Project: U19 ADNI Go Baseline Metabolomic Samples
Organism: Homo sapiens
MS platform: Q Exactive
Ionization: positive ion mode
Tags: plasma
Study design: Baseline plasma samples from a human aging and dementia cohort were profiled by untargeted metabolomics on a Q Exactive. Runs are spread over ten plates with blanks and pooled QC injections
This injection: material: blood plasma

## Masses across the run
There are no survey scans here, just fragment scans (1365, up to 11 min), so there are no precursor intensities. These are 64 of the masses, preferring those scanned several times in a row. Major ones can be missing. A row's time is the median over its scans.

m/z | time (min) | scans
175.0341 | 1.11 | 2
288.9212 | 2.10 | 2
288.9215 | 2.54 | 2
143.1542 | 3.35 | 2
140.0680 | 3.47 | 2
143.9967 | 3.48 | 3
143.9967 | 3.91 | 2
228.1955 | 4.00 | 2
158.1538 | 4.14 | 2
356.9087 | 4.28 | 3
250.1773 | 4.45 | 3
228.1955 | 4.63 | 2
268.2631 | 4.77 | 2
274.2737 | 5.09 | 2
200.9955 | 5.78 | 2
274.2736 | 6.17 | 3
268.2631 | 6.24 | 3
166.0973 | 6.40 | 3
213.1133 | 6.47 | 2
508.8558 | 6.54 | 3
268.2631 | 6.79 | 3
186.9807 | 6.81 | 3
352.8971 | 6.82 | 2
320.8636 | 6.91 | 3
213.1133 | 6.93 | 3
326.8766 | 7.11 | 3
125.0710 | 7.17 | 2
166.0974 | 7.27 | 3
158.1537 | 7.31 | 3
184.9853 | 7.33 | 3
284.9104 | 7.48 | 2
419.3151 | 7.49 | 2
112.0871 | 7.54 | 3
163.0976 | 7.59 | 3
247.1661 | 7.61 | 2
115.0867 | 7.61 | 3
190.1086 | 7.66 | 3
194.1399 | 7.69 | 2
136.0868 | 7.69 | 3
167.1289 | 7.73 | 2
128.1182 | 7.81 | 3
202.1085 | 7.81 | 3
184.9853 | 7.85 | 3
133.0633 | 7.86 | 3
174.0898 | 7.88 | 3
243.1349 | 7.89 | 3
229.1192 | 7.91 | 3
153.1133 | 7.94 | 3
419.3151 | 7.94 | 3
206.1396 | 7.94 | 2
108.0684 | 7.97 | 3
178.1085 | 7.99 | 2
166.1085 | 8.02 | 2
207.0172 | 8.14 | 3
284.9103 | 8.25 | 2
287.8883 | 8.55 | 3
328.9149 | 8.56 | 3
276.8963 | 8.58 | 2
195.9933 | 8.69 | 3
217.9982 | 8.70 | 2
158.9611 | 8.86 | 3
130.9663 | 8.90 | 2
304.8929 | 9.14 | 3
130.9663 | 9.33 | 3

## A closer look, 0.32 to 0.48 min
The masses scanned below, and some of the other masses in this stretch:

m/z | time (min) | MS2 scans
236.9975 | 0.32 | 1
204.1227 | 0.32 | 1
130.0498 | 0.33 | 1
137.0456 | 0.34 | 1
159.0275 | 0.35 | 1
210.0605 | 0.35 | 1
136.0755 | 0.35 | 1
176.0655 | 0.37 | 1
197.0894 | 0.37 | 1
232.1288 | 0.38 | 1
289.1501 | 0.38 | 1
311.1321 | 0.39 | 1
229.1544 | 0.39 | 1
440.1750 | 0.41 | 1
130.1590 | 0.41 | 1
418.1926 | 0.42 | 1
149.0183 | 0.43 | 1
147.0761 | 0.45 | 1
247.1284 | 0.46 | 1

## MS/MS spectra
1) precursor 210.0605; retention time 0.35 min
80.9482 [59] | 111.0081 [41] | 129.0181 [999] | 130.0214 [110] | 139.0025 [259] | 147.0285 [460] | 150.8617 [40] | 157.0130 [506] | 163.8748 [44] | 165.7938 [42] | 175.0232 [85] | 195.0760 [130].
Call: Citric acid, C6H8O7, [M+NH4]+, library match (level 2). SMILES O=C(O)CC(O)(CC(=O)O)C(=O)O.
Fragment ions: m/z 175.0232 C6H7O6+; m/z 157.0130 C6H5O5+; m/z 147.0285 C5H7O5+; m/z 129.0181 C5H5O4+; m/z 111.0081 C5H3O3+

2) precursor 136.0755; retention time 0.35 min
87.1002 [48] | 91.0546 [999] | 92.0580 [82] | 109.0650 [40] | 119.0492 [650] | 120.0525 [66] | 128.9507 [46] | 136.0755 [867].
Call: Ion formula C8H10NO+; adduct and structure open. Confidence 1.00.
Fragment ions: m/z 136.0755 precursor; m/z 119.0492 C8H7O+; m/z 109.0650 C7H9O+; m/z 91.0546 C7H7+

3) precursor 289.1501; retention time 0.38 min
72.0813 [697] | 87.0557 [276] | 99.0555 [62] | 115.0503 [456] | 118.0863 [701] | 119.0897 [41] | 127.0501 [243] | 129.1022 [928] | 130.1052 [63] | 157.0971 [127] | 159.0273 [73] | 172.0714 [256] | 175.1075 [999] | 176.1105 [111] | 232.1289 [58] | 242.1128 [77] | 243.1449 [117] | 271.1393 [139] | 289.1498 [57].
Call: Ion C11H21N4O5+, likely [M+H]+ of C11H20N4O5; structure open. Confidence 1.00.
Fragment ions: m/z 289.1498 precursor; m/z 271.1393 C11H19N4O4+; m/z 243.1449 C10H19N4O3+; m/z 242.1128 C10H16N3O4+; m/z 232.1289 C9H18N3O4+; m/z 175.1075 C7H15N2O3+; m/z 172.0714 C6H10N3O3+; m/z 157.0971 C7H13N2O2+; m/z 129.1022 C6H13N2O+; m/z 127.0501 C5H7N2O2+; m/z 118.0863 C5H12NO2+; m/z 115.0503 C4H7N2O2+; m/z 99.0555 C4H7N2O+; m/z 87.0557 C3H7N2O+; m/z 72.0813 C4H10N+
Structure candidates for C11H20N4O5 [M+H]+, most likely first: CC(C)C(NC(=O)CNC(=O)CNC(=O)CN)C(=O)O (in silico), p=22%; something else, p=78%

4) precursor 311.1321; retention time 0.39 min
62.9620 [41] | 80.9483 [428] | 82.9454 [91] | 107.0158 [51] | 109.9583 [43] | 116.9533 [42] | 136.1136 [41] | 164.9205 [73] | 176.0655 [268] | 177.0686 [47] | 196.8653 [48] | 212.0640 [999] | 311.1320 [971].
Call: Elutes with scan 3, and together they fit one molecule, C11H20N4O5, as [M+H]+ there and [M+Na]+ here. The ion is then C11H20N4NaO5+.
Fragment ions: m/z 311.1320 precursor; m/z 212.0640 C6H11N3NaO4+

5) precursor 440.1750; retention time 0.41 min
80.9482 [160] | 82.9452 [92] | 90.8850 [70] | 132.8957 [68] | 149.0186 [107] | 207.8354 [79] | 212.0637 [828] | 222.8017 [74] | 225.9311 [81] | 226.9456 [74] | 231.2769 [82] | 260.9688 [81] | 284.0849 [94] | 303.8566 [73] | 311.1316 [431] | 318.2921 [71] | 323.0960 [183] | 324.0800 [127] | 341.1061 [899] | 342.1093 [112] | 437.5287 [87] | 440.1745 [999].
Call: Ion C16H27N5NaO8+, likely [M+Na]+ of C16H27N5O8; structure open. Confidence 0.96.
Fragment ions: m/z 440.1745 precursor; m/z 341.1061 C11H18N4NaO7+; m/z 324.0800 C11H15N3NaO7+; m/z 323.0960 C11H16N4NaO6+; m/z 284.0849 C9H15N3NaO6+; m/z 212.0637 C6H11N3NaO4+; m/z 149.0186 C3H5N2O5+
Structure candidates for C16H27N5O8 [M+Na]+, most likely first: CC(C)C(NC(=O)CNC(=O)C(CC(N)=O)NC(=O)CCC(N)C(=O)O)C(=O)O (in silico), p=11%; something else, p=89%

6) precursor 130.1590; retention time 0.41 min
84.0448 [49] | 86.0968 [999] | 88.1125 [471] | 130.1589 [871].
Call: Ion formula C8H20N+; adduct and structure open. Confidence 1.00.
Fragment ions: m/z 130.1589 precursor; m/z 88.1125 C5H14N+; m/z 86.0968 C5H12N+

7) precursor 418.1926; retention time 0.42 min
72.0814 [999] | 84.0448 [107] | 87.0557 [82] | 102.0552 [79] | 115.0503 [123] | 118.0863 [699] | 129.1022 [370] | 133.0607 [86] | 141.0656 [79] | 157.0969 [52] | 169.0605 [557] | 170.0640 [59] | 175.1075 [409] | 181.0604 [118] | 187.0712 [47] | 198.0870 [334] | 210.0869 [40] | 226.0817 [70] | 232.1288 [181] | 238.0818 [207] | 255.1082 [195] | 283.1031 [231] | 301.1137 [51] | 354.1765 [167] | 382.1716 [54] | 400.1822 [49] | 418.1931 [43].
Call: Appears at about the same time as scan 5, and the two masses fit one molecule, C16H27N5O8, as [M+Na]+ there and [M+H]+ here. So this ion is probably C16H28N5O8+.
Fragment ions: m/z 418.1931 precursor; m/z 400.1822 C16H26N5O7+; m/z 382.1716 C16H24N5O6+; m/z 354.1765 C15H24N5O5+; m/z 301.1137 C11H17N4O6+; m/z 283.1031 C11H15N4O5+; m/z 238.0818 C10H12N3O4+; m/z 232.1288 C9H18N3O4+; m/z 226.0817 C9H12N3O4+; m/z 210.0869 C9H12N3O3+; m/z 198.0870 C8H12N3O3+; m/z 187.0712 C7H11N2O4+; m/z 181.0604 C8H9N2O3+; m/z 175.1075 C7H15N2O3+; m/z 169.0605 C7H9N2O3+; m/z 157.0969 C7H13N2O2+; m/z 141.0656 C6H9N2O2+; m/z 133.0607 C4H9N2O3+; m/z 129.1022 C6H13N2O+; m/z 118.0863 C5H12NO2+; m/z 115.0503 C4H7N2O2+; m/z 102.0552 C4H8NO2+; m/z 87.0557 C3H7N2O+; m/z 84.0448 C4H6NO+; m/z 72.0814 C4H10N+
Structure candidates for C16H27N5O8 [M+H]+, most likely first: CC(C)C(NC(=O)CNC(=O)CNC(=O)CNC(=O)C(N)CCC(=O)O)C(=O)O (in silico), p=21%; something else, p=79%

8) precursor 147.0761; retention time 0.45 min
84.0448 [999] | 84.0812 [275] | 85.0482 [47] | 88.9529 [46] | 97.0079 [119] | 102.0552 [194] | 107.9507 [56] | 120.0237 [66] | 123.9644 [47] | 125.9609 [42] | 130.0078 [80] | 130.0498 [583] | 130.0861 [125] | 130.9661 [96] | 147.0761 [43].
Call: Best structure, with high confidence: Glutamine, NC(=O)CCC(N)C(=O)O (C5H10N2O3, [M+H]+). Confidence 0.95.
Fragment ions: m/z 147.0761 precursor; m/z 130.0498 C5H8NO3+; m/z 102.0552 C4H8NO2+; m/z 84.0448 C4H6NO+
Structure candidates for C5H10N2O3 [M+H]+, most likely first: Glutamine, NC(=O)CCC(N)C(=O)O, p=95%; something else, p=5%

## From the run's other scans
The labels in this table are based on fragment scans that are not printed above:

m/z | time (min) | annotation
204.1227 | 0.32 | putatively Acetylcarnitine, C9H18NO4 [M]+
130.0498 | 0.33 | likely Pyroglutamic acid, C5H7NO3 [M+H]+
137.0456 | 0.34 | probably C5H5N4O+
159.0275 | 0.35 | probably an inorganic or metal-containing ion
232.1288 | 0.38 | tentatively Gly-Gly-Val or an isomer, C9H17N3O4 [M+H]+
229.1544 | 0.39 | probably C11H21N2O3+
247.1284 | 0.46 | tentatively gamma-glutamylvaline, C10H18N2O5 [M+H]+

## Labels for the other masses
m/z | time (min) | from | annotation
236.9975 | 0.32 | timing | probably [M+2Na-H]+ of the molecule that gives 210.0605 (putatively Citric acid)
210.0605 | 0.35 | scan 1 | putatively Citric acid, C6H8O7 [M+NH4]+
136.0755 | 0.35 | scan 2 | C8H10NO+
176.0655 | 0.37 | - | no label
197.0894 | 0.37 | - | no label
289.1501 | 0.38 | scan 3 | probably C11H20N4O5 [M+H]+
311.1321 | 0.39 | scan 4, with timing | probably [M+Na]+ of the molecule that gives 289.1501 (C11H20N4O5)
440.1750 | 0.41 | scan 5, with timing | probably [M+Na]+ of the molecule that gives 418.1926 (C16H27N5O8)
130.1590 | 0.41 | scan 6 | C8H20N+
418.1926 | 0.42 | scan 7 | probably C16H27N5O8 [M+H]+
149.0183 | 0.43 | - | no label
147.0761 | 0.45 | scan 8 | Glutamine, C5H10N2O3 [M+H]+

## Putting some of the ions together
- At 0.35 min, 2 masses probably come from one molecule, putatively Citric acid (C6H8O7): 210.0605 [M+NH4]+ and 236.9975 [M+2Na-H]+.
- At 0.38 min, 2 masses probably come from one molecule, C11H20N4O5: 289.1501 [M+H]+ and 311.1321 [M+Na]+.
- At 0.42 min, 2 masses probably come from one molecule, C16H27N5O8: 418.1926 [M+H]+ and 440.1750 [M+Na]+.